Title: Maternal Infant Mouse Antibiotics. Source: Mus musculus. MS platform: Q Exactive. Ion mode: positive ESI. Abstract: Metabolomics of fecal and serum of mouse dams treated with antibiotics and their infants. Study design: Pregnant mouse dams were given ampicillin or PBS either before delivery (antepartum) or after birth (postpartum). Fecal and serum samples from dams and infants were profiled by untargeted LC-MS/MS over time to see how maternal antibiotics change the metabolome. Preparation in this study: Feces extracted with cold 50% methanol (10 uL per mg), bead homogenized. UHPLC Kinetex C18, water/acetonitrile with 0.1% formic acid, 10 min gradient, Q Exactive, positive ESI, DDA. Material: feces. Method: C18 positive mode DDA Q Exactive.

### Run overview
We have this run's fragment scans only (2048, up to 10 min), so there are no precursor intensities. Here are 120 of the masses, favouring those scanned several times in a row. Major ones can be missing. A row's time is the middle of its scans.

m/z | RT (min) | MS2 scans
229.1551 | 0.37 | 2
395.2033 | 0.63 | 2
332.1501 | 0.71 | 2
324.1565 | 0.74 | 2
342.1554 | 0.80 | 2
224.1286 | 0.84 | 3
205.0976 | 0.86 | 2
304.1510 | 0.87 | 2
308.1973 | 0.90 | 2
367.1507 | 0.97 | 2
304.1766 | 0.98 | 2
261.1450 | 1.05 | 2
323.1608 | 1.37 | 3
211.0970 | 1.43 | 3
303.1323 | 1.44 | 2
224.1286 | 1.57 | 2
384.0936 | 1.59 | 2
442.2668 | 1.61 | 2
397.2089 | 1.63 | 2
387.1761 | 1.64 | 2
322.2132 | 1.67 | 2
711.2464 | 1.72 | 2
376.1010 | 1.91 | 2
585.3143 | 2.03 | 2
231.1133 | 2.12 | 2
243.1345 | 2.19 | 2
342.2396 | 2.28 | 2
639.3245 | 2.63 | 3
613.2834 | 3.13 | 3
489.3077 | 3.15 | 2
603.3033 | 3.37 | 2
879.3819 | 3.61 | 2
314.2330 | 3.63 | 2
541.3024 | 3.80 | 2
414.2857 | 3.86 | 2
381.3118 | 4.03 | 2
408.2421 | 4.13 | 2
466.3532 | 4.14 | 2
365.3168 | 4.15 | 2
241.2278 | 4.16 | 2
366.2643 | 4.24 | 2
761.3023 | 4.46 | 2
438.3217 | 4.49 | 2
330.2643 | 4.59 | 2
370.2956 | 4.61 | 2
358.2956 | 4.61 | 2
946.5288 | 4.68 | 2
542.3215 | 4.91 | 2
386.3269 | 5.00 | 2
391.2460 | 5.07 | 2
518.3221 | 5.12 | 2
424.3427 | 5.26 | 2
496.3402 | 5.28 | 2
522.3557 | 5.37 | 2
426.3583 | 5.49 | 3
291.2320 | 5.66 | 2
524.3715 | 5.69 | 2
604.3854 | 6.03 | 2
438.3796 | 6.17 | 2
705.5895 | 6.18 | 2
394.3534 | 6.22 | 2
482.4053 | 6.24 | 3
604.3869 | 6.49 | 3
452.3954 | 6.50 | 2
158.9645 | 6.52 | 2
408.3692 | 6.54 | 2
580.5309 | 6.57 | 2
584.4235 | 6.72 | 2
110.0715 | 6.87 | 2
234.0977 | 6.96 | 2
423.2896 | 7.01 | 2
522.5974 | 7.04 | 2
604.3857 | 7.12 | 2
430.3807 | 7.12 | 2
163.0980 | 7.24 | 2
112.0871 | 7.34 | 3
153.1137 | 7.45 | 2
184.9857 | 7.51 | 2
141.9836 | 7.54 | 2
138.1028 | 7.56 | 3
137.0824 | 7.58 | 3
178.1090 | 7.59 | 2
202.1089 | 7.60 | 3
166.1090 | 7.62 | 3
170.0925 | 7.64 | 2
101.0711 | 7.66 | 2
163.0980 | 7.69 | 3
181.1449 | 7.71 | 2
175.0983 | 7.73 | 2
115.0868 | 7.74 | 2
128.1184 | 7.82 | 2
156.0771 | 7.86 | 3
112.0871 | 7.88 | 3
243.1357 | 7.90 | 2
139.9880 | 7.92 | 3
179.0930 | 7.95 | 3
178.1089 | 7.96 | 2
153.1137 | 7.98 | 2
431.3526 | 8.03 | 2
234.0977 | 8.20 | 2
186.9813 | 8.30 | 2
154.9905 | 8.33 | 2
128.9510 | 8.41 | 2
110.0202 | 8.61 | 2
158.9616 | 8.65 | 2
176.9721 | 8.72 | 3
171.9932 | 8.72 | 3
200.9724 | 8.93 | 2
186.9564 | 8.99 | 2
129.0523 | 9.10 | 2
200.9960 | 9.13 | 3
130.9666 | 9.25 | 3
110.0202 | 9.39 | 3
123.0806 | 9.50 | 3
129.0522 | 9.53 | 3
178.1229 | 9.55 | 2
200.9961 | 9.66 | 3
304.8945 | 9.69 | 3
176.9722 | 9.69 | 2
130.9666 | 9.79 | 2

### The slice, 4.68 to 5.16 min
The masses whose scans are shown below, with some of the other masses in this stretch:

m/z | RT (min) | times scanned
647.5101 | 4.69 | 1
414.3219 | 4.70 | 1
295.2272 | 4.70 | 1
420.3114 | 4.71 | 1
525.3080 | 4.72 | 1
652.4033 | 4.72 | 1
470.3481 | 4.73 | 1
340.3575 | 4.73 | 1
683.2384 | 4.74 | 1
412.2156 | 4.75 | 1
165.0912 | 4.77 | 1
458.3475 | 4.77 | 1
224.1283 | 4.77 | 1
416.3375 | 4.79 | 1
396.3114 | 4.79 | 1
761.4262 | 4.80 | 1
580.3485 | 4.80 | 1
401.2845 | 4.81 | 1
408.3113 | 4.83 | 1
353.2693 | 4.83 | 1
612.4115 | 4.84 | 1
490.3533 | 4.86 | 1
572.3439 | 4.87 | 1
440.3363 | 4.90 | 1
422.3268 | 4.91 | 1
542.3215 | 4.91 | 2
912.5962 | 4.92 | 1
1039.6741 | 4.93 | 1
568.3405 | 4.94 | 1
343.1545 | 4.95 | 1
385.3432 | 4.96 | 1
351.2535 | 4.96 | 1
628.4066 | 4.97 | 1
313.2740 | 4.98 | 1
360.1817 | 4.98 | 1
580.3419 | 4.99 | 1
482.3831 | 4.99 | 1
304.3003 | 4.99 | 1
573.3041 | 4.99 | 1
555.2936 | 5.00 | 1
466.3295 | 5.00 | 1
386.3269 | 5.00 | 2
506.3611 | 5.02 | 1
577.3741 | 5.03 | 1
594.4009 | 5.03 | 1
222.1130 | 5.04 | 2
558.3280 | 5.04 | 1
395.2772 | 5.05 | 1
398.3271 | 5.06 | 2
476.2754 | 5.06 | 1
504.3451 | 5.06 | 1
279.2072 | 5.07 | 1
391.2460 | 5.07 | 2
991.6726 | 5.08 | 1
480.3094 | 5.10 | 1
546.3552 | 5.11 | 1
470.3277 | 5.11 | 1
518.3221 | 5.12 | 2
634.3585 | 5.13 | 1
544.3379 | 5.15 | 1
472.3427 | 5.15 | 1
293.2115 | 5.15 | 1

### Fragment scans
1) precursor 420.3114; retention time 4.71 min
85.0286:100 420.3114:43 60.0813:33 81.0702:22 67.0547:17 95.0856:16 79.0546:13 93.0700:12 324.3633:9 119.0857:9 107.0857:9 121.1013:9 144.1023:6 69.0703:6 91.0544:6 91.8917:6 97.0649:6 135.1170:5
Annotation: The ion is C25H42NO4+.
Assigned peaks: 420.3114: precursor | 144.1023: C7H14NO2+ | 135.1170: C10H15+ | 121.1013: C9H13+ | 119.0857: C9H11+ | 107.0857: C8H11+ | 97.0649: C6H9O+ | 95.0856: C7H11+ | 93.0700: C7H9+ | 91.0544: C7H7+ | 85.0286: C4H5O2+ | 81.0702: C6H9+ | 79.0546: C6H7+ | 69.0703: C5H9+ | 67.0547: C5H7+ | 60.0813: C3H10N+

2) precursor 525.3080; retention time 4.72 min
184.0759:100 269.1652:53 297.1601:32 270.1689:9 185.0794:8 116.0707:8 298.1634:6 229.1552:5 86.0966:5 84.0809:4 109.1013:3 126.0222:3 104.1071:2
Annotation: Fragments with one fitting formula: 116.0707 C5H10NO2+. Formula candidates: C29H41N4O5+, score 0.23. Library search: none.

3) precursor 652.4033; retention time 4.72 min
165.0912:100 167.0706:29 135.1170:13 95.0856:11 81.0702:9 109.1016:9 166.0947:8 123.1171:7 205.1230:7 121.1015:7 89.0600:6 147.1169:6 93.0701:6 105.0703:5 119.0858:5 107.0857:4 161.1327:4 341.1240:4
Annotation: Fragments with one fitting formula: 167.0706 C9H11O3+, 165.0912 C10H13O2+, 147.1169 C11H15+, 135.1170 C10H15+, 123.1171 C9H15+, 121.1015 C9H13+, 109.1016 C8H13+, 105.0703 C8H9+, 95.0856 C7H11+, 93.0701 C7H9+, 89.0600 C4H9O2+, 81.0702 C6H9+. Formula: undetermined. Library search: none.

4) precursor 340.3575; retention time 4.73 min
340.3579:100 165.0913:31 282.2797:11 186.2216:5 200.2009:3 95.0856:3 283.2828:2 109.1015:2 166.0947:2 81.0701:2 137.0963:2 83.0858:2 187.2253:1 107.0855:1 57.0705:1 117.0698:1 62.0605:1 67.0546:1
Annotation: The ion is C22H46NO+. A better scan would help confirm this.

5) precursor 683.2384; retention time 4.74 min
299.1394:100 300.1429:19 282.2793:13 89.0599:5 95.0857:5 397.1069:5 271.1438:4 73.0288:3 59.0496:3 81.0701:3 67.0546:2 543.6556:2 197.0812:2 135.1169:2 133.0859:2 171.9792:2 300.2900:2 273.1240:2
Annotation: Tentative composition C33H39N4O10S+.
Assigned peaks: 95.0857: C7H11+ | 89.0599: C4H9O2+
Structure candidates for C33H38N4O10S [M+H]+, most likely first: 0.07 C=CC1=C(C)C(=Cc2[nH]c(Cc3[nH]c(C=C4NC(=O)C(C)=C4CCOS(=O)(=O)O)c(C)c3CCC(=O)O)c(CCC(=O)O)c2C)NC1=O (in silico) | 0.04 C=CC1=C(C)C(=O)NC1=Cc1[nH]c(Cc2[nH]c(C=C3NC(=O)C(CCOS(=O)(=O)O)=C3C)c(C)c2CCC(=O)O)c(CCC(=O)O)c1C (in silico) | 0.89 something else

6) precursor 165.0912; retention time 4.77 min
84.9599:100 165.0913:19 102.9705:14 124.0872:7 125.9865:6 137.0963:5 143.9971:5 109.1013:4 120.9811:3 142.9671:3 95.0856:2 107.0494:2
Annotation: Likely formula C10H12O2 ([M+H]+, ion C10H13O2+). Some main peaks are unassigned, so the spectrum may be mixed.

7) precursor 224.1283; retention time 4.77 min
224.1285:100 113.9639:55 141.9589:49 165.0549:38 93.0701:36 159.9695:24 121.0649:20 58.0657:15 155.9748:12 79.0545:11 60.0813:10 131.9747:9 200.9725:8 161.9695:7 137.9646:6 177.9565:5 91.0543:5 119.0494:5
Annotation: Tentative composition C12H18NO3+.

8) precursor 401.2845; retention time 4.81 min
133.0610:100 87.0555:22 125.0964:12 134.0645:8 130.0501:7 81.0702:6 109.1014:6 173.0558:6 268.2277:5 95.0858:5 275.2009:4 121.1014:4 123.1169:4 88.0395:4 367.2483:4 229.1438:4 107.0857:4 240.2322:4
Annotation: Tentative composition C20H38N3O5+. What was isolated is the M+1 isotope of that ion.

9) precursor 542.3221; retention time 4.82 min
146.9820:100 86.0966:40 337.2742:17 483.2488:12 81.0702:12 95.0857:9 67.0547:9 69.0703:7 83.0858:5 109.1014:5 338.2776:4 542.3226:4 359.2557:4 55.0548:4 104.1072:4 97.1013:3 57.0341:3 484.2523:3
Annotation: Likely the lipid LPC 18:2 (C26H50NO7P, [M+Na]+).
Assigned peaks: 542.3226: precursor | 483.2488: C23H41NaO7P+ | 337.2742: C21H37O3+ | 146.9820: C2H5NaO4P+ | 109.1014: C8H13+ | 95.0857: C7H11+ | 86.0966: C5H12N+ | 83.0858: C6H11+ | 81.0702: C6H9+ | 69.0703: C5H9+ | 67.0547: C5H7+

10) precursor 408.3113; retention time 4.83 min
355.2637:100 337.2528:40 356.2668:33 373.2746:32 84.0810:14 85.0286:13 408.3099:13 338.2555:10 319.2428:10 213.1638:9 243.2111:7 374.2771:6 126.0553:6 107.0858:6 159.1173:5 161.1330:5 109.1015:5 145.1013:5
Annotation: Tentatively 7alpha-hydroxy-3-oxo-5beta-cholan-24-oate, CC(CCC(=O)O)C1CCC2C3C(O)CC4CC(=O)CCC4(C)C3CCC12C or a related isomer (C24H38O4, [M+NH4]+).
Assigned peaks: 408.3099: precursor | 373.2746: C24H37O3+ | 355.2637: C24H35O2+ | 337.2528: C24H33O+ | 319.2428: C24H31+ | 243.2111: C18H27+ | 213.1638: C16H21+ | 161.1330: C12H17+ | 159.1173: C12H15+ | 145.1013: C11H13+ | 109.1015: C8H13+ | 107.0858: C8H11+ | 85.0286: C4H5O2+
Structure candidates for C24H38O4 [M+NH4]+, most likely first: 0.40 7alpha-hydroxy-3-oxo-5beta-cholan-24-oate, CC(CCC(=O)O)C1CCC2C3C(O)CC4CC(=O)CCC4(C)C3CCC12C | 0.24 12alpha-hydroxy-3-oxo-5beta-cholan-24-oate, CC(CCC(=O)O)C1CCC2C3CCC4CC(=O)CCC4(C)C3CC(O)C12C | 0.06 3beta-Hydroxy-11-oxo-5beta-cholan-24-oic Acid, CC(CCC(=O)O)C1CCC2C3CCC4CC(O)CCC4(C)C3C(=O)CC12C | 0.05 CC(CCC(=O)O)C1CCC2C3CC(=O)C4CC(O)CCC4(C)C3CCC12C | 0.25 something else

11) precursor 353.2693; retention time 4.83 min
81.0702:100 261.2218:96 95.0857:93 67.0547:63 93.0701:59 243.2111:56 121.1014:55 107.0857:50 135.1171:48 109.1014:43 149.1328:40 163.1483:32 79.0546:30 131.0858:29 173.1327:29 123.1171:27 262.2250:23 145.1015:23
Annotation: A weak lead: MG 18:3, C21H36O4, [M+H]+.
Assigned peaks: 261.2218: C18H29O+ | 243.2111: C18H27+ | 173.1327: C13H17+ | 163.1483: C12H19+ | 149.1328: C11H17+ | 145.1015: C11H13+ | 135.1171: C10H15+ | 131.0858: C10H11+ | 123.1171: C9H15+ | 121.1014: C9H13+ | 109.1014: C8H13+ | 107.0857: C8H11+ | 95.0857: C7H11+ | 93.0701: C7H9+ | 81.0702: C6H9+ | 79.0546: C6H7+ | 67.0547: C5H7+

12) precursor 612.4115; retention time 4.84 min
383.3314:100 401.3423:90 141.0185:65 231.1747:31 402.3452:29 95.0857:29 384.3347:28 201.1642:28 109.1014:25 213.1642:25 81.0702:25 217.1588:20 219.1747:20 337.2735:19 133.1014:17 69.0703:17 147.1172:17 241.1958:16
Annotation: Likely formula C33H54O9 ([M+NH4]+, ion C33H58NO9+).
Assigned peaks: 401.3423: C27H45O2+ | 383.3314: C27H43O+ | 337.2735: C21H37O3+ | 241.1958: C18H25+ | 231.1747: C16H23O+ | 219.1747: C15H23O+ | 217.1588: C15H21O+ | 213.1642: C16H21+ | 201.1642: C15H21+ | 147.1172: C11H15+ | 141.0185: C6H5O4+ | 133.1014: C10H13+ | 109.1014: C8H13+ | 95.0857: C7H11+ | 81.0702: C6H9+ | 69.0703: C5H9+

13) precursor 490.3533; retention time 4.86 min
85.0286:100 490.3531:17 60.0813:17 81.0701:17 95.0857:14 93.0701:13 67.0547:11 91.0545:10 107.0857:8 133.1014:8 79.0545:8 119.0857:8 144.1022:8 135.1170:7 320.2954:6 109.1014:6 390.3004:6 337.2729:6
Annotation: A weak lead: CAR 22:5;O, C29H47NO5, [M+H]+.
Assigned peaks: 490.3531: precursor | 390.3004: C24H40NO3+ | 320.2954: C21H38NO+ | 144.1022: C7H14NO2+ | 135.1170: C10H15+ | 133.1014: C10H13+ | 119.0857: C9H11+ | 109.1014: C8H13+ | 107.0857: C8H11+ | 95.0857: C7H11+ | 93.0701: C7H9+ | 91.0545: C7H7+ | 85.0286: C4H5O2+ | 81.0701: C6H9+ | 79.0545: C6H7+ | 67.0547: C5H7+ | 60.0813: C3H10N+

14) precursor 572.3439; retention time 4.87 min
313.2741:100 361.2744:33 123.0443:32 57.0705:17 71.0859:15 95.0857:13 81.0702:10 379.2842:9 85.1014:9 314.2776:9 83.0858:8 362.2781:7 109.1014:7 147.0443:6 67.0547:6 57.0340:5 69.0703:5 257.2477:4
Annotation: Likely formula C29H46O10 ([M+NH4]+, ion C29H50NO10+).
Assigned peaks: 379.2842: C23H39O4+ | 361.2744: C23H37O3+ | 313.2741: C19H37O3+ | 257.2477: C16H33O2+ | 147.0443: C9H7O2+ | 123.0443: C7H7O2+ | 109.1014: C8H13+ | 95.0857: C7H11+ | 85.1014: C6H13+ | 83.0858: C6H11+ | 81.0702: C6H9+ | 71.0859: C5H11+ | 69.0703: C5H9+ | 67.0547: C5H7+ | 57.0705: C4H9+ | 57.0340: C3H5O+

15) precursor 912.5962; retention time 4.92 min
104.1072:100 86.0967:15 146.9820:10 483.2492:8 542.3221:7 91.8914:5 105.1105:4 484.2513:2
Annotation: Fragments with one fitting formula: 104.1072 C5H14NO+, 86.0967 C5H12N+. Possible markers: 104.1072 (choline). Formula: undetermined. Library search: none.

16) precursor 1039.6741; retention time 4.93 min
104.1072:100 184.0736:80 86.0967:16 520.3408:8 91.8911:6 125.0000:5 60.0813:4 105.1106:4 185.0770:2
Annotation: Appears at about the same time as scan 9, and together they fit one molecule, C26H50NO7P, as [M+Na]+ there and [2M+H]+ here. That would make the ion C52H101N2O14P2+.
Assigned peaks: 184.0736: C5H15NO4P+ | 125.0000: C2H6O4P+ | 104.1072: C5H14NO+ | 86.0967: C5H12N+ | 60.0813: C3H10N+

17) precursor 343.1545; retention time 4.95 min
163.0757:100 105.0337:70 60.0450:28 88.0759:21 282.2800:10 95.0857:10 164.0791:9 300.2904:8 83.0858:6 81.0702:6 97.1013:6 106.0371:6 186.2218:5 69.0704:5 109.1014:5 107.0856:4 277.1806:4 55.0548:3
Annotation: Tentatively Di(propylene glycol) dibenzoate, CC(COCC(C)OC(=O)c1ccccc1)OC(=O)c1ccccc1 or a related isomer (C20H22O5, [M+H]+).
Assigned peaks: 163.0757: C10H11O2+ | 109.1014: C8H13+ | 105.0337: C7H5O+ | 97.1013: C7H13+ | 95.0857: C7H11+ | 83.0858: C6H11+ | 81.0702: C6H9+ | 69.0704: C5H9+
Structure candidates for C20H22O5 [M+H]+, most likely first: 0.44 Di(propylene glycol) dibenzoate, CC(COCC(C)OC(=O)c1ccccc1)OC(=O)c1ccccc1 | 0.24 2-(2-benzoyloxypropoxy)propyl benzoate, CC(COC(=O)c1ccccc1)OCC(C)OC(=O)c1ccccc1 | 0.10 3-(3-benzoyloxypropoxy)propyl benzoate, O=C(OCCCOCCCOC(=O)c1ccccc1)c1ccccc1 | 0.03 3-(2-benzoyloxypropoxy)propyl benzoate, CC(COCCCOC(=O)c1ccccc1)OC(=O)c1ccccc1 | 0.19 something else

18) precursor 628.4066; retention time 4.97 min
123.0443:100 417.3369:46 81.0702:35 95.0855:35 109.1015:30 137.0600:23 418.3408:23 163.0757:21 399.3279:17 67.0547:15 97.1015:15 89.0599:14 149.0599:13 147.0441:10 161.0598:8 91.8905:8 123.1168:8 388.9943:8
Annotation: Fragments with one fitting formula: 137.0600 C8H9O2+, 123.1168 C9H15+, 123.0443 C7H7O2+, 109.1015 C8H13+, 97.1015 C7H13+, 95.0855 C7H11+, 89.0599 C4H9O2+, 81.0702 C6H9+, 67.0547 C5H7+. Formula: undetermined. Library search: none.

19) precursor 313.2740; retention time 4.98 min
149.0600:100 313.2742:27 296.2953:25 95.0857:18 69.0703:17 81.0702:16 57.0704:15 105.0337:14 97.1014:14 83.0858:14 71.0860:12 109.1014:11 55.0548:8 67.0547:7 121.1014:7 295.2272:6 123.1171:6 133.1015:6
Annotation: The ion is C19H37O3+.

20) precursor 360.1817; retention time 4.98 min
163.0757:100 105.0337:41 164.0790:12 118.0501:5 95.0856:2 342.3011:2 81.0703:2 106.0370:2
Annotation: [M+NH4]+ of C20H22O5; best candidate, uncertain: Di(propylene glycol) dibenzoate, CC(COCC(C)OC(=O)c1ccccc1)OC(=O)c1ccccc1. Class: Benzene and substituted derivatives.
Assigned peaks: 163.0757: C10H11O2+ | 105.0337: C7H5O+
Structure candidates for C20H22O5 [M+NH4]+, most likely first: 0.62 Di(propylene glycol) dibenzoate, CC(COCC(C)OC(=O)c1ccccc1)OC(=O)c1ccccc1 | 0.14 2-(2-benzoyloxypropoxy)propyl benzoate, CC(COC(=O)c1ccccc1)OCC(C)OC(=O)c1ccccc1 | 0.06 2-(1-benzoyloxypropan-2-yloxy)propyl benzoate, CC(COC(=O)c1ccccc1)OC(C)COC(=O)c1ccccc1 | 0.04 3-(3-benzoyloxypropoxy)propyl benzoate, O=C(OCCCOCCCOC(=O)c1ccccc1)c1ccccc1 | 0.14 something else

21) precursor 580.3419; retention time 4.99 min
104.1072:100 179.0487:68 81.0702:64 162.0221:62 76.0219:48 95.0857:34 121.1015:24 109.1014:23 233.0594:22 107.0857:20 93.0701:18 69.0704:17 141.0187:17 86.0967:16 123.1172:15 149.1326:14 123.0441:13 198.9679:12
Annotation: Tentatively CC(C)=CCCC(C)=CCCC(C)=CCCC(C)=CCSCC(NC(=O)CCC(N)C(=O)O)C(=O)NCC(=O)O or a related isomer (C30H49N3O6S, [M+H]+).
Assigned peaks: 162.0221: C5H8NO3S+ | 149.1326: C11H17+ | 141.0187: C6H5O4+ | 123.1172: C9H15+ | 123.0441: C7H7O2+ | 121.1015: C9H13+ | 109.1014: C8H13+ | 107.0857: C8H11+ | 104.1072: C5H14NO+ | 95.0857: C7H11+ | 93.0701: C7H9+ | 86.0967: C5H12N+ | 81.0702: C6H9+ | 76.0219: C2H6NS+ | 69.0704: C5H9+

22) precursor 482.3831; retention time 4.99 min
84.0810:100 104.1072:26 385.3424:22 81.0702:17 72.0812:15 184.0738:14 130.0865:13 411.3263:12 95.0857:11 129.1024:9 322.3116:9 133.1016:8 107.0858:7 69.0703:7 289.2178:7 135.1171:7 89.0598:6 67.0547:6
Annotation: Fragments with one fitting formula: 135.1171 C10H15+, 133.1016 C10H13+, 130.0865 C6H12NO2+, 129.1024 C6H13N2O+, 107.0858 C8H11+, 104.1072 C5H14NO+, 95.0857 C7H11+, 89.0598 C4H9O2+, 84.0810 C5H10N+, 81.0702 C6H9+, 72.0812 C4H10N+, 69.0703 C5H9+, 67.0547 C5H7+. Possible markers: 104.1072 (choline), 84.0810 (lysine or pipecolate immonium). Formula: undetermined. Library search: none.

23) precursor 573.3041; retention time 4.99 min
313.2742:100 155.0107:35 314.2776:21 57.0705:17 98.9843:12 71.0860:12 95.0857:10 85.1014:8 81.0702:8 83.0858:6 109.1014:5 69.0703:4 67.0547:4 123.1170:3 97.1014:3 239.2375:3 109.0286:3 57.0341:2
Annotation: Likely the lipid LPI 16:0 (C25H49O12P, [M+H]+).
Assigned peaks: 313.2742: C19H37O3+ | 155.0107: C3H8O5P+ | 109.1014: C8H13+ | 98.9843: H4O4P+ | 95.0857: C7H11+ | 85.1014: C6H13+ | 83.0858: C6H11+ | 81.0702: C6H9+ | 71.0860: C5H11+ | 69.0703: C5H9+ | 57.0705: C4H9+

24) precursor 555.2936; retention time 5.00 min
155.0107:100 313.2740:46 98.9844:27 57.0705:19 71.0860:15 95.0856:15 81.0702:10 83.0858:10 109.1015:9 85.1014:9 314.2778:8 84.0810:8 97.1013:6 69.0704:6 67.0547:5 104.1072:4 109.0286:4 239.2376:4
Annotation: Elutes with scan 23, and together they fit one molecule, C25H49O12P, as [M+H]+ there and [M+H-H2O]+ here. Likely the lipid LPI 16:0 (C25H49O12P, [M+H-H2O]+).
Assigned peaks: 313.2740: C19H37O3+ | 155.0107: C3H8O5P+ | 109.1015: C8H13+ | 109.0286: C6H5O2+ | 98.9844: H4O4P+ | 97.1013: C7H13+ | 95.0856: C7H11+ | 85.1014: C6H13+ | 83.0858: C6H11+ | 81.0702: C6H9+ | 71.0860: C5H11+ | 69.0704: C5H9+ | 67.0547: C5H7+ | 57.0705: C4H9+

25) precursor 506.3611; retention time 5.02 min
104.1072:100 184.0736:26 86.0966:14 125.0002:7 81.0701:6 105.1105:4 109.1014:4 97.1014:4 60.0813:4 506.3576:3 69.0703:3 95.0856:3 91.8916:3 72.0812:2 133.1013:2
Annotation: Likely the lipid LPC O-18:2 (C26H52NO6P, [M+H]+).
Assigned peaks: 506.3576: precursor | 184.0736: C5H15NO4P+ | 125.0002: C2H6O4P+ | 104.1072: C5H14NO+ | 86.0966: C5H12N+ | 81.0701: C6H9+

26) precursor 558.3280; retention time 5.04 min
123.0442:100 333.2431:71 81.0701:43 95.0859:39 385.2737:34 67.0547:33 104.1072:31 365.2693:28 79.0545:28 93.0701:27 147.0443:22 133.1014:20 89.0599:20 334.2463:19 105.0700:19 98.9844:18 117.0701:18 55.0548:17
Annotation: Tentative composition C28H48NO10+.
Assigned peaks: 385.2737: C25H37O3+ | 365.2693: C22H37O4+ | 333.2431: C21H33O3+ | 147.0443: C9H7O2+ | 133.1014: C10H13+ | 123.0442: C7H7O2+ | 117.0701: C9H9+ | 105.0700: C8H9+ | 104.1072: C5H14NO+ | 95.0859: C7H11+ | 93.0701: C7H9+ | 89.0599: C4H9O2+ | 81.0701: C6H9+ | 79.0545: C6H7+ | 67.0547: C5H7+ | 55.0548: C4H7+

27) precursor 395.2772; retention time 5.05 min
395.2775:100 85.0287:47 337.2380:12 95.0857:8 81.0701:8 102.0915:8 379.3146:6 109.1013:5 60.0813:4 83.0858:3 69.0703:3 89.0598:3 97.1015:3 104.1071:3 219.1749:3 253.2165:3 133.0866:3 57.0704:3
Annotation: Tentative composition C21H40NaO5+. This ion alone may not settle the call.
Assigned peaks: 395.2775: precursor | 253.2165: C16H29O2+ | 109.1013: C8H13+ | 97.1015: C7H13+ | 95.0857: C7H11+ | 85.0287: C4H5O2+ | 83.0858: C6H11+ | 81.0701: C6H9+ | 69.0703: C5H9+ | 57.0704: C4H9+

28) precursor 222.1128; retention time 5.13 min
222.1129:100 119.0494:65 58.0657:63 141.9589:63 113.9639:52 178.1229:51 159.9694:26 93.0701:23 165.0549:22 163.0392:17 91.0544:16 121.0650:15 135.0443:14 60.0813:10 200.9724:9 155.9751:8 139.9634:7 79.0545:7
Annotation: Tentative composition C12H16NO3+.
Assigned peaks: 222.1129: precursor | 178.1229: C11H16NO+ | 165.0549: C9H9O3+ | 163.0392: C9H7O3+ | 135.0443: C8H7O2+ | 121.0650: C8H9O+ | 119.0494: C8H7O+ | 93.0701: C7H9+ | 91.0544: C7H7+ | 79.0545: C6H7+ | 60.0813: C3H10N+ | 58.0657: C3H8N+

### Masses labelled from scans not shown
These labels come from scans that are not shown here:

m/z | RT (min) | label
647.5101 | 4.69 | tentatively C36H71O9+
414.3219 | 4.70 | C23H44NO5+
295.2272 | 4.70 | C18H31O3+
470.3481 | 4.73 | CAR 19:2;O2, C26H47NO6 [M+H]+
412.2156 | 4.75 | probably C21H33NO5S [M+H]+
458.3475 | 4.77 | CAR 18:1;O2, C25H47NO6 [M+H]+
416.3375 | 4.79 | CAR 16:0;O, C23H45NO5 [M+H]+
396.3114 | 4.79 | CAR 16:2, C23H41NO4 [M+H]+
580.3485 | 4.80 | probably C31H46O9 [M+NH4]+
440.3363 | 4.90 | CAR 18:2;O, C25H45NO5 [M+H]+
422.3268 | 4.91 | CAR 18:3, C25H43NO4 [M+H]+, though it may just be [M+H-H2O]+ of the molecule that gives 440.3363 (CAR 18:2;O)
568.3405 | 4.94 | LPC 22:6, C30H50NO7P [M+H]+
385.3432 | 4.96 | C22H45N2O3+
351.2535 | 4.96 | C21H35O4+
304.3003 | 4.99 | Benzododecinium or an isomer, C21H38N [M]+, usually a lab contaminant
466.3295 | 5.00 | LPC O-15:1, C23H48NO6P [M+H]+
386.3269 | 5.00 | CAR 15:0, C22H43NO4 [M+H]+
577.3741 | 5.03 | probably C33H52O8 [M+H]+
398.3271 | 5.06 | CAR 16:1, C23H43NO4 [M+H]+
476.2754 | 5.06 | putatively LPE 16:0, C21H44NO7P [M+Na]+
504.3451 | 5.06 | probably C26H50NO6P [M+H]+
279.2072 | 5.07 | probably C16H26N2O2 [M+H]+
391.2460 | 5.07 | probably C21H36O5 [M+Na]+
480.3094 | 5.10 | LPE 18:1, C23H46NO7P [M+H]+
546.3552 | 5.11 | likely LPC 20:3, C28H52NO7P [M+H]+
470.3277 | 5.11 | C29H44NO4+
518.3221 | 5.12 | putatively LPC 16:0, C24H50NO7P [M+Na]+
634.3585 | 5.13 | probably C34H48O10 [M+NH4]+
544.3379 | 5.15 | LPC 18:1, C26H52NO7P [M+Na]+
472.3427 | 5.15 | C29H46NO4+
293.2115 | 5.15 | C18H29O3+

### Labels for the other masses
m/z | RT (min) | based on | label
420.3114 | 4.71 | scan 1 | C25H42NO4+
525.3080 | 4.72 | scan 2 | not assigned
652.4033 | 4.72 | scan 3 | not assigned
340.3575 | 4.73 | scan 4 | probably C22H46NO+
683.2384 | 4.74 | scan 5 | tentatively C33H39N4O10S+
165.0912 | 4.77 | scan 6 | probably C10H12O2 [M+H]+ (the spectrum may be mixed)
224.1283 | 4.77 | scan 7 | tentatively C12H18NO3+
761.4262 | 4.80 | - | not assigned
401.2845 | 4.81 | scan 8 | perhaps an isotope peak of C20H38N3O5+
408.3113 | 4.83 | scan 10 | tentatively 7alpha-hydroxy-3-oxo-5beta-cholan-24-oate or an isomer, C24H38O4 [M+NH4]+
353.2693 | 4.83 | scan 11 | tentatively MG 18:3, C21H36O4 [M+H]+
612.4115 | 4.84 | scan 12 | probably C33H54O9 [M+NH4]+
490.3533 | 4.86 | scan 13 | tentatively CAR 22:5;O, C29H47NO5 [M+H]+
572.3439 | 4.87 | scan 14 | probably C29H46O10 [M+NH4]+
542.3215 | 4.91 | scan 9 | likely LPC 18:2, C26H50NO7P [M+Na]+
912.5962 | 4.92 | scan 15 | not assigned
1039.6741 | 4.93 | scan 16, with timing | probably [2M+H]+ of the molecule that gives 542.3215 (likely LPC 18:2)
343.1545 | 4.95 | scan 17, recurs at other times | tentatively Di(propylene glycol) dibenzoate or an isomer, C20H22O5 [M+H]+, usually a lab contaminant (perhaps background, or a peak's tail)
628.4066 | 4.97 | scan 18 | not assigned
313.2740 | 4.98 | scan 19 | probably C19H37O3+
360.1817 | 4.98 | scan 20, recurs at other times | tentatively Di(propylene glycol) dibenzoate, C20H22O5 [M+NH4]+, usually a lab contaminant (perhaps background, or a peak's tail)
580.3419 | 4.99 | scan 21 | tentatively CC(C)=CCCC(C)=CCCC(C)=CCCC(C)=CCSCC(NC(=O)CCC(N)C(=O)O)C(=O)NCC(=O)O or an isomer, C30H49N3O6S [M+H]+
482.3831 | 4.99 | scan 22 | not assigned
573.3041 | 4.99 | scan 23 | likely LPI 16:0, C25H49O12P [M+H]+
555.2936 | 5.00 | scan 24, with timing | probably [M+H-H2O]+ of the molecule that gives 573.3041 (likely LPI 16:0)
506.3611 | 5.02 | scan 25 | likely LPC O-18:2, C26H52NO6P [M+H]+
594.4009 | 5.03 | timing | probably [M+NH4]+ of the molecule that gives 577.3741 (C33H52O8)
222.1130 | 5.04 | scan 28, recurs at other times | tentatively C12H16NO3+ (perhaps background, or a peak's tail)
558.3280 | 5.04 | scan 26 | tentatively C28H48NO10+
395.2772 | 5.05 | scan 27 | tentatively C21H40NaO5+
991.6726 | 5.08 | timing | probably [2M+H]+ of the molecule that gives 518.3221 (putatively LPC 16:0)

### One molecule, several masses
- At 4.91 min, 2 masses probably come from one molecule, likely LPC 18:2 (C26H50NO7P): 542.3215 [M+Na]+ and 1039.6741 [2M+H]+.
- At 4.99 min, 2 masses probably come from one molecule, likely LPI 16:0 (C25H49O12P): 573.3041 [M+H]+ and 555.2936 [M+H-H2O]+.
- At 5.03 min, 2 masses probably come from one molecule, C33H52O8: 577.3741 [M+H]+ and 594.4009 [M+NH4]+.
- At 5.12 min, 2 masses probably come from one molecule, putatively LPC 16:0 (C24H50NO7P): 518.3221 [M+Na]+ and 991.6726 [2M+H]+.